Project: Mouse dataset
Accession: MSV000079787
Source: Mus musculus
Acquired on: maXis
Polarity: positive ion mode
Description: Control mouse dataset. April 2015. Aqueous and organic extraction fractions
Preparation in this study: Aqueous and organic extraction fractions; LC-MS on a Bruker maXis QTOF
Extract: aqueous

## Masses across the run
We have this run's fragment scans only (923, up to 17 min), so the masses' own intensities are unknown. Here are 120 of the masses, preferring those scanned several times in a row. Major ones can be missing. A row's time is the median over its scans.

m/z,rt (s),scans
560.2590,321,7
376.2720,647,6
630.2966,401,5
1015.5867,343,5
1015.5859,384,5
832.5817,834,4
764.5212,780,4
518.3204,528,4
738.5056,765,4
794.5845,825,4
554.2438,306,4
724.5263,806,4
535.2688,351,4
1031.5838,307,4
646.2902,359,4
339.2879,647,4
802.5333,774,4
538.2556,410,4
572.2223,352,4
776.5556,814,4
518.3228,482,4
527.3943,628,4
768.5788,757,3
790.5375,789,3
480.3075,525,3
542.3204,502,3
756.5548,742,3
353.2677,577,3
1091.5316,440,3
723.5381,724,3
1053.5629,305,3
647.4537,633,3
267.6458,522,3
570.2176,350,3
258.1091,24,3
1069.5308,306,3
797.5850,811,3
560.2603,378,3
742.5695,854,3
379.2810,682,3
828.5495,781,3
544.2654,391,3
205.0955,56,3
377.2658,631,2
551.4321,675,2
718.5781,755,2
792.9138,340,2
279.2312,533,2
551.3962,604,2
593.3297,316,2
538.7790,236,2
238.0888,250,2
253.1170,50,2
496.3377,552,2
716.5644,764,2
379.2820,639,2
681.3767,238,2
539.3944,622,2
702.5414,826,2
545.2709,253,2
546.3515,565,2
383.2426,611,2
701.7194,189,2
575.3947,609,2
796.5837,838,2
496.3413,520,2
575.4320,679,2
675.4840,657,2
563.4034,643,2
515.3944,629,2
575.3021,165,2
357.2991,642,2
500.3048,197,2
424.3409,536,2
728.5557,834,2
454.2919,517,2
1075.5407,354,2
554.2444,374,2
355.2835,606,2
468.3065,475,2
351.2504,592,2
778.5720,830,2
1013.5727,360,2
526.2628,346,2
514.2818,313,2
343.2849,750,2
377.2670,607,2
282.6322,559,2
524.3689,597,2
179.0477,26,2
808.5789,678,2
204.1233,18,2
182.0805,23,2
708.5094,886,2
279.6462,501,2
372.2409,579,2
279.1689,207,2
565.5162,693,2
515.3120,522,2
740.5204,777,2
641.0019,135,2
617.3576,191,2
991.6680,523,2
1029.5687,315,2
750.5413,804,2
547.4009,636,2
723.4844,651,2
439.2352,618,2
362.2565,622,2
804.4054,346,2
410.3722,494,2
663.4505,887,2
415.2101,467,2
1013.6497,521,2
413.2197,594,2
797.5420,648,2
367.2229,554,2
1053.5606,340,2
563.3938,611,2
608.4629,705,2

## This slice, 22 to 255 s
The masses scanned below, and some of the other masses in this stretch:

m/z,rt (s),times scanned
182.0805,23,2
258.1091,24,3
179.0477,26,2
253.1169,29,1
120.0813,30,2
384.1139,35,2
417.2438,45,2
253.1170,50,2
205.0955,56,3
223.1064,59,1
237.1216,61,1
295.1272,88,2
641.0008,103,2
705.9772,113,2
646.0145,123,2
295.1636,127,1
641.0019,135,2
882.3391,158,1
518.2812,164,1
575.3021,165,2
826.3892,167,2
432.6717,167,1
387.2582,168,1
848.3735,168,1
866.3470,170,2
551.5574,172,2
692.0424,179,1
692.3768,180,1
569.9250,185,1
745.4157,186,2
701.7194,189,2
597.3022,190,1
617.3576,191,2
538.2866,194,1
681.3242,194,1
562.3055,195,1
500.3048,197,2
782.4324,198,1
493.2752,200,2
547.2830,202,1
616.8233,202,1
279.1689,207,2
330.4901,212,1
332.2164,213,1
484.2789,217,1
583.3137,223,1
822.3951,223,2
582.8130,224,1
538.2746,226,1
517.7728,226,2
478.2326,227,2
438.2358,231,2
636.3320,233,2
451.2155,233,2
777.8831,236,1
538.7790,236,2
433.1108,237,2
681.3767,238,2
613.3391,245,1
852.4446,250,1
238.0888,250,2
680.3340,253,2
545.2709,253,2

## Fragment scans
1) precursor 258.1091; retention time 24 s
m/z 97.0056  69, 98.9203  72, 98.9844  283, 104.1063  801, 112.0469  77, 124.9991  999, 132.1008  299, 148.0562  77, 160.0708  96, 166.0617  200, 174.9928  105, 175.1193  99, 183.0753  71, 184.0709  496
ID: Best ion formula, uncertain: C8H21NO6P+.
Peaks:
m/z 97.0056 CH6O3P+
m/z 98.9844 H4O4P+
m/z 104.1063 C5H14NO+
m/z 124.9991 C2H6O4P+
m/z 132.1008 C6H14NO2+
m/z 166.0617 C5H13NO3P+ (C3H8O3 lost)

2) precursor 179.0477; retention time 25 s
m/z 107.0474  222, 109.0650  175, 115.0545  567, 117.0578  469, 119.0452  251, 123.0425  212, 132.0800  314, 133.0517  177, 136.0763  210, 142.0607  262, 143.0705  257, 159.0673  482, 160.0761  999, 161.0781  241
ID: Losses from the precursor: HCl to 143.0705. Low-mass fragments fit 143.0705 C7H11O3+, 132.0800 C9H10N+, 115.0545 C9H7+. No confident formula. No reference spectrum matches.

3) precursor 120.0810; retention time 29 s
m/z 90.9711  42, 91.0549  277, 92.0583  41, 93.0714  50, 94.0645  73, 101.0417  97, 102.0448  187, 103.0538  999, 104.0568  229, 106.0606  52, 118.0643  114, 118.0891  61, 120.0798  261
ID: Composition C8H10N+; not identified further. A better scan would help confirm this.
Peaks:
m/z 91.0549 C7H7+ (CH3N lost)
m/z 94.0645 C6H8N+ (C2H2 lost)
m/z 103.0538 C8H7+ (NH3 lost)
m/z 120.0798 C8H10N+ (precursor)

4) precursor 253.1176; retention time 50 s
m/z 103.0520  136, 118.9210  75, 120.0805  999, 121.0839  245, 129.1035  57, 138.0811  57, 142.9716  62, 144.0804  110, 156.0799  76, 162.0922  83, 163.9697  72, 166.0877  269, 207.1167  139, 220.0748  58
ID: C12H17N2O4+; most likely C12H16N2O4 as [M+H]+. No structure assigned.
Peaks:
m/z 120.0805 C8H10N+
m/z 144.0804 C10H10N+
m/z 156.0799 C11H10N+

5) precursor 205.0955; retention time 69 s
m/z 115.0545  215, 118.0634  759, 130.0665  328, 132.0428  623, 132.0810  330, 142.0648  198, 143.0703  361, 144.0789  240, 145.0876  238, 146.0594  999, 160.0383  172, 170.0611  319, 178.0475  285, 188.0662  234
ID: Best ion formula, uncertain: C11H13N2O2+. This spectrum alone may not be enough to confirm it.

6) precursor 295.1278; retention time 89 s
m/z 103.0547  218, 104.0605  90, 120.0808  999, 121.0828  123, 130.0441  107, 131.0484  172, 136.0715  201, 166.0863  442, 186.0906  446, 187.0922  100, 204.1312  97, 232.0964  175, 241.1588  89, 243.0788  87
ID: Tentatively Glutamylphenylalanine, NC(CCC(=O)NC(Cc1ccccc1)C(=O)O)C(=O)O (C14H18N2O5, [M+H]+).
Structure candidates for C14H18N2O5 [M+H]+, most likely first:
Glutamylphenylalanine, NC(CCC(=O)NC(Cc1ccccc1)C(=O)O)C(=O)O, p=58%
none of these, p=42%
Peaks:
m/z 103.0547 C8H7+
m/z 120.0808 C8H10N+
m/z 131.0484 C9H7O+
m/z 166.0863 C9H12NO2+
m/z 186.0906 C12H12NO+
m/z 232.0964 C13H14NO3+ (CH5NO2 lost)

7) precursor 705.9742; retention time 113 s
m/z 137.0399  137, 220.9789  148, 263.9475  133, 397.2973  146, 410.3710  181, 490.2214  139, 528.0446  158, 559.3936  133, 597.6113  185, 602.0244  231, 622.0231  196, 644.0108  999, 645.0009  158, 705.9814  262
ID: Tentative formulas, best first: C19H22FKNO20S2+ 1.00. Top candidate: [M+K]+ of C19H22FNO20S2. Assuming C19H22FKNO20S2+: fragment formulas: 622.0231 C19H21KNO20+, 137.0399 C8H6FO+. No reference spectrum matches.

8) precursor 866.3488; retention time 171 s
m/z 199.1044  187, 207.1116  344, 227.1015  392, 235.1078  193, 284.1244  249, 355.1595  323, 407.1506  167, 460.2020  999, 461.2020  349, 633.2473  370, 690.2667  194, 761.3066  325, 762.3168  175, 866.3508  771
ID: Best ion formula, uncertain: C36H52N9O16+.
Structure candidates for C36H51N9O16 [M+H]+, most likely first:
CC(NC(=O)CNC(=O)C(CCC(=O)O)NC(=O)C1CCCN1C(=O)C(CC(=O)O)NC(=O)CNC(=O)C(C)NC(=O)C(N)Cc1ccc(O)cc1)C(=O)NC(CO)C(=O)O (in silico), p=12%
none of these, p=88%
Peaks:
m/z 207.1116 C11H15N2O2+
m/z 227.1015 C10H15N2O4+
m/z 235.1078 C12H15N2O3+
m/z 761.3066 C33H45N8O13+
m/z 866.3508 C36H52N9O16+ (precursor)

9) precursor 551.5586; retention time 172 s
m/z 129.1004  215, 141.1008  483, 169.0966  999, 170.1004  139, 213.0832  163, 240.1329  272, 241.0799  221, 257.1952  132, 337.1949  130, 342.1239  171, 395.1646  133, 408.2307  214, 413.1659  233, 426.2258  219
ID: No confident formula. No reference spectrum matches.

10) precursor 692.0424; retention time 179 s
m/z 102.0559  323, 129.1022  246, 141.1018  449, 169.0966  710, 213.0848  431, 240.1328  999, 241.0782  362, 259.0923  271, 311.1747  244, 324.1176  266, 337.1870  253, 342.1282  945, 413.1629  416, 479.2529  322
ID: Low-mass fragments fit 129.1022 C6H13N2O+. No confident formula. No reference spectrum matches.

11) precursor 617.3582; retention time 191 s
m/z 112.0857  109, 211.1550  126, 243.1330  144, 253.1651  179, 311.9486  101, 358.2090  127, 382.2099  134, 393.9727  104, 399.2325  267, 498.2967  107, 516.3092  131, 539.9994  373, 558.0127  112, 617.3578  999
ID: Best ion formula, uncertain: C26H49N8O9+.
Peaks:
m/z 112.0857 C5H10N3+
m/z 211.1550 C10H19N4O+
m/z 516.3092 C22H42N7O7+
m/z 617.3578 C26H49N8O9+ (precursor)

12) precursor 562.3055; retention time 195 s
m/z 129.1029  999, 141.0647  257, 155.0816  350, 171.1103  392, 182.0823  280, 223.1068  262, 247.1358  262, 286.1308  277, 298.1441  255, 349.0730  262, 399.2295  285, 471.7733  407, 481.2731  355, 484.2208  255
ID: Low-mass fragments fit 141.0647 C6H9N2O2+, 129.1029 C6H13N2O+. No confident formula. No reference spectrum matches.

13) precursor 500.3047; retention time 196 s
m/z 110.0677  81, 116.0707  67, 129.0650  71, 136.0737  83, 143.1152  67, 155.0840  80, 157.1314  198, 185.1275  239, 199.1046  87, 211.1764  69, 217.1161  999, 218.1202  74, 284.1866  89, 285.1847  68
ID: Low-mass fragments fit 129.0650 C5H9N2O2+, 116.0707 C5H10NO2+. No confident formula. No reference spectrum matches.

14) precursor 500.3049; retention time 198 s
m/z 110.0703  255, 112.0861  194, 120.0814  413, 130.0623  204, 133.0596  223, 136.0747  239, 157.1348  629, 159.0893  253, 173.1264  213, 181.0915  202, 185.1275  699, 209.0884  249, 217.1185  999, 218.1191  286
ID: Low-mass fragments fit 120.0814 C8H10N+, 112.0861 C5H10N3+, 110.0703 C5H8N3+. No confident formula. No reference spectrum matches.

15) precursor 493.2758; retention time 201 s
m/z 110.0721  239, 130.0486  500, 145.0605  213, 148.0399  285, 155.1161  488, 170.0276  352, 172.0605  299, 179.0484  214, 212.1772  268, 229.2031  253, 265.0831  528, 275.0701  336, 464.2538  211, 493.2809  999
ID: C28H37N4O4+; most likely C28H36N4O4 as [M+H]+. No structure assigned. A better scan would help confirm this.
Structure candidates for C28H36N4O4 [M+H]+, most likely first:
O=C1C2c3cc(ccc3OC2c2ccc(O)cc2)C2CC(O)=NCCCN1CCCCNCCCN2, p=25%
O=C1CC2NCCCNCCCCN(CCCN1)C(=O)C=Cc1ccc(O)c(c1)Oc1ccc2cc1, p=9%
O=C1CC2NCCCNCCCCN(CCCN1)C(=O)C1c3c(cccc32)OC1c1ccc(O)cc1, p=8%
O=C1CC2NCCCCNCCCN(CCCN1)C(=O)C1c3cc2ccc3OC1c1ccc(O)cc1, p=4%
none of these, p=54%
Peaks:
m/z 130.0486 C5H8NO3+
m/z 145.0605 C5H9N2O3+
m/z 148.0399 C8H6NO2+
m/z 172.0605 C7H10NO4+
m/z 179.0484 C13H7O+
m/z 265.0831 C15H11N3O2+•
m/z 275.0701 C18H11O3+
m/z 464.2538 C27H34N3O4+ (CH3N lost)
m/z 493.2809 C28H37N4O4+ (precursor)

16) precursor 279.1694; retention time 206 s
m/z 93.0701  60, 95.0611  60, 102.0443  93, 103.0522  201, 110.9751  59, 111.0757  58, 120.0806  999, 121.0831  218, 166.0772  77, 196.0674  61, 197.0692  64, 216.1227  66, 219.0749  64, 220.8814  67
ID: C15H23N2O3+; most likely C15H22N2O3 as [M+H]+. No structure assigned. Likely class: Carboxylic acids and derivatives.
Structure candidates for C15H22N2O3 [M+H]+, most likely first:
H-Phe-Leu-OH, CC(C)CC(NC(=O)C(N)Cc1ccccc1)C(=O)O, p=15%
none of these, p=85%
Peaks:
m/z 93.0701 C7H9+
m/z 95.0611 C5H7N2+
m/z 120.0806 C8H10N+

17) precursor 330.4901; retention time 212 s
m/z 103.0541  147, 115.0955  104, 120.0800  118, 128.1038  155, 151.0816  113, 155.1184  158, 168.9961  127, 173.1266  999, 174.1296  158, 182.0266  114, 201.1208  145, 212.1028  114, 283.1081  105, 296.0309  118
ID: Low-mass fragments fit 120.0800 C8H10N+, 103.0541 C8H7+. No confident formula. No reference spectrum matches.

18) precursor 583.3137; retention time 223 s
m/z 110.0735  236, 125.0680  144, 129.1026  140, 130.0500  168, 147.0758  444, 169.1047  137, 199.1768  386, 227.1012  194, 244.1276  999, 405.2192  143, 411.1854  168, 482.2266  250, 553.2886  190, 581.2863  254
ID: Low-mass fragments fit 147.0758 C5H11N2O3+, 130.0500 C5H8NO3+, 129.1026 C6H13N2O+. No confident formula. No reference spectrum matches.

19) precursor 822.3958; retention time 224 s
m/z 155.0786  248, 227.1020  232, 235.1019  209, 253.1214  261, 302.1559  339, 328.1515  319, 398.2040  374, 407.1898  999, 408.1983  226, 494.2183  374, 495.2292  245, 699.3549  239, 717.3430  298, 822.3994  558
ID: No confident formula. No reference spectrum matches.

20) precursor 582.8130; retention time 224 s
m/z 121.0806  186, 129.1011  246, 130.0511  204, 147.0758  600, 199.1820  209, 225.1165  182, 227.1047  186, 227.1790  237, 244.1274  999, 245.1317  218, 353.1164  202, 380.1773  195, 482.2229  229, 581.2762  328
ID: Low-mass fragments fit 147.0758 C5H11N2O3+. No confident formula. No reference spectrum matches.

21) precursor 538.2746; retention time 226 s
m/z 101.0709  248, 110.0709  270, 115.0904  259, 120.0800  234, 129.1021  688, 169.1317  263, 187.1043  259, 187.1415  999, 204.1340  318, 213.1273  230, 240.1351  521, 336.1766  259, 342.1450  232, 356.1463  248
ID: Low-mass fragments fit 120.0800 C8H10N+, 101.0709 C4H9N2O+. No confident formula. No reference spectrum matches.

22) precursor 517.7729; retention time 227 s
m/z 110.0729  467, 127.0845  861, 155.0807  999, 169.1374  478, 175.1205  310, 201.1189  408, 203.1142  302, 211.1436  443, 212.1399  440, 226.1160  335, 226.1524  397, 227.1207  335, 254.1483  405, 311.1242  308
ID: No confident formula. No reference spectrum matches.

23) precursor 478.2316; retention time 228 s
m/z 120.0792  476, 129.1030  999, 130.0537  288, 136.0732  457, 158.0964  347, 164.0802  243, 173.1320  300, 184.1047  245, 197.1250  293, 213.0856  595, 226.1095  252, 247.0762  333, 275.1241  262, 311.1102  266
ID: Low-mass fragments fit 173.1320 C13H17+, 158.0964 C11H12N+. No confident formula. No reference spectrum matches.

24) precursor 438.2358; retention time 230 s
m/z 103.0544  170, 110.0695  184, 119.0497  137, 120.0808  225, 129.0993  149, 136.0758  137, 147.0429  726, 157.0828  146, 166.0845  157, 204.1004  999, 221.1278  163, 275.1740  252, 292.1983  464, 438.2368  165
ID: [M+H]+ of C25H31N3O4, probably Dicoumaroyl Spermidine, O=C(C=Cc1ccc(O)cc1)NCCCCNCCCNC(=O)C=Cc1ccc(O)cc1.
Structure candidates for C25H31N3O4 [M+H]+, most likely first:
Dicoumaroyl Spermidine, O=C(C=Cc1ccc(O)cc1)NCCCCNCCCNC(=O)C=Cc1ccc(O)cc1, p=80%
none of these, p=20%
Peaks:
m/z 103.0544 C8H7+
m/z 119.0497 C8H7O+ (*C=Cc1ccc(O)cc1)
m/z 120.0808 C8H10N+
m/z 136.0758 C8H10NO+
m/z 147.0429 C9H7O2+ coumaroyl acylium
m/z 204.1004 C12H14NO2+ (*CCCNC(=O)C=Cc1ccc(O)cc1)
m/z 221.1278 C12H17N2O2+ (*NCCCNC(=O)C=Cc1ccc(O)cc1)
m/z 275.1740 C16H23N2O2+
m/z 438.2368 C25H32N3O4+ (precursor)

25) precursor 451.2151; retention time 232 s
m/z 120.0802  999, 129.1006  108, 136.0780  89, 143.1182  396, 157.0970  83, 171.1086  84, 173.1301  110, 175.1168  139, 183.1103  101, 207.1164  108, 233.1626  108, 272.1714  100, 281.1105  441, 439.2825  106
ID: Best ion formula, uncertain: C21H31N4O7+. A better scan would help confirm this.
Peaks:
m/z 120.0802 C8H10N+
m/z 143.1182 C7H15N2O+
m/z 157.0970 C7H13N2O2+
m/z 207.1164 C16H15+
m/z 233.1626 C14H21N2O+
m/z 281.1105 C13H17N2O5+

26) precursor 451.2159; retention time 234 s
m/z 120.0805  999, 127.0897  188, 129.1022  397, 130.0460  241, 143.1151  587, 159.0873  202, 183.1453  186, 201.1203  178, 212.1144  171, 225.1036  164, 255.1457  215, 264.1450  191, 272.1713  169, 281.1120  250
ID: Best ion formula, uncertain: C21H31N4O7+. A better scan would help confirm this.
Peaks:
m/z 120.0805 C8H10N+
m/z 129.1022 C6H13N2O+
m/z 159.0873 C5H11N4O2+
m/z 212.1144 C10H16N2O3+•
m/z 264.1450 C11H22NO6+
m/z 281.1120 C13H17N2O5+

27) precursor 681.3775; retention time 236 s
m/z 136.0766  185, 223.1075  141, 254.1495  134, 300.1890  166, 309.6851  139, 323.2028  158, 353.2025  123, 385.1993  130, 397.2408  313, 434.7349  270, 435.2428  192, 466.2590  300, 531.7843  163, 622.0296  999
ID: No confident formula. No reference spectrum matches.

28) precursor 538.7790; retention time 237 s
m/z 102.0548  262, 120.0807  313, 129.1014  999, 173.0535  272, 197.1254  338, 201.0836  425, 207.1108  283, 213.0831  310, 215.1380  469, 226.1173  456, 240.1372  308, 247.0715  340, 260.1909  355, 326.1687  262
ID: Low-mass fragments fit 120.0807 C8H10N+, 102.0548 C4H8NO2+. No confident formula. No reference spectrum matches.

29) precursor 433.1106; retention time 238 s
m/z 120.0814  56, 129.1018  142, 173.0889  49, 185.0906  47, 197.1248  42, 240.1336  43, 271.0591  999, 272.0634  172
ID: Losses from the precursor: C6H10O5 to 271.0591. Low-mass fragments fit 120.0814 C8H10N+. No confident formula. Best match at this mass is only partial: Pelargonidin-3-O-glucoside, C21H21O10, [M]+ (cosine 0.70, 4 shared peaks).

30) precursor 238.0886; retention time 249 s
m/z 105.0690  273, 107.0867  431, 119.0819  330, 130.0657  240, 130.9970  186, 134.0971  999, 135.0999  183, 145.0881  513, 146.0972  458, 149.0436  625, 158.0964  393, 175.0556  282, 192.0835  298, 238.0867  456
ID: Best ion formula, uncertain: C12H16NO2S+. This spectrum alone may not be enough to confirm it.

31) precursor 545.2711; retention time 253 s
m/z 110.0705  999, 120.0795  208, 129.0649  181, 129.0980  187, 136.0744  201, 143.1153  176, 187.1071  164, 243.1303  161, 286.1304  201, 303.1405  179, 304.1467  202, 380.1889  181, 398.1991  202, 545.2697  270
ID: Low-mass fragments fit 129.0649 C5H9N2O2+, 110.0705 C5H8N3+. No confident formula. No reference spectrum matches.

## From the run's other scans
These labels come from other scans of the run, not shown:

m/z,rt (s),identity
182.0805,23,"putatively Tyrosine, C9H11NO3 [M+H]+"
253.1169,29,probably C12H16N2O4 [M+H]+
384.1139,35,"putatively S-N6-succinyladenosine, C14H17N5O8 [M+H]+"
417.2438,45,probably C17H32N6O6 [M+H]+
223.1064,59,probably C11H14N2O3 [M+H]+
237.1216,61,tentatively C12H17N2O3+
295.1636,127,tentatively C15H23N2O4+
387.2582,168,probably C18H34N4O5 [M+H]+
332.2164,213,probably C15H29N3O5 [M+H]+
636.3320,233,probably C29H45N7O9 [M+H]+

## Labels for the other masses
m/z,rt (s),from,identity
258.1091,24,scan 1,tentatively C8H21NO6P+
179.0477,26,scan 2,unassigned
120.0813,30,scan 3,probably C8H10N+
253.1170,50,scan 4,probably C12H16N2O4 [M+H]+
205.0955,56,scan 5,tentatively C11H13N2O2+
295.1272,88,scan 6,"tentatively Glutamylphenylalanine, C14H18N2O5 [M+H]+"
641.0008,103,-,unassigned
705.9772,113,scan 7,unassigned
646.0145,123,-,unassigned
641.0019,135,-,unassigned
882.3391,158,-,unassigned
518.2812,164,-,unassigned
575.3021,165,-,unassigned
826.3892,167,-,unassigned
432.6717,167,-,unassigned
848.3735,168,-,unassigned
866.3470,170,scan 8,tentatively C36H52N9O16+
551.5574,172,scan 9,unassigned
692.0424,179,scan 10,unassigned
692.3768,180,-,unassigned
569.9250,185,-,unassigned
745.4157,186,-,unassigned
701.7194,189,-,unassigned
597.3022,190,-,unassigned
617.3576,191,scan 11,tentatively C26H49N8O9+
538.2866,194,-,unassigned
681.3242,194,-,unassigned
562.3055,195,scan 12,unassigned
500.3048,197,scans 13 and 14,unassigned
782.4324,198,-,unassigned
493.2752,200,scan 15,probably C28H36N4O4 [M+H]+
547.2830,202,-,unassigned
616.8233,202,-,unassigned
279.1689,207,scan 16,probably C15H22N2O3 [M+H]+
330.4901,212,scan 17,unassigned
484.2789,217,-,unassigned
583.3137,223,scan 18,unassigned
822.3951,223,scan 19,unassigned
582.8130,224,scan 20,unassigned
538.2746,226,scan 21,unassigned
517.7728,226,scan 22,unassigned
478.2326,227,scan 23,unassigned
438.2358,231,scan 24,"likely Dicoumaroyl Spermidine, C25H31N3O4 [M+H]+"
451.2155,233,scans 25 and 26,tentatively C21H31N4O7+
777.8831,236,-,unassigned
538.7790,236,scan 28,unassigned
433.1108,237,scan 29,unassigned
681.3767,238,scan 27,unassigned
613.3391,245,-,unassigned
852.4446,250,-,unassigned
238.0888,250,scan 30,tentatively C12H16NO2S+
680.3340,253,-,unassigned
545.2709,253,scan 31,unassigned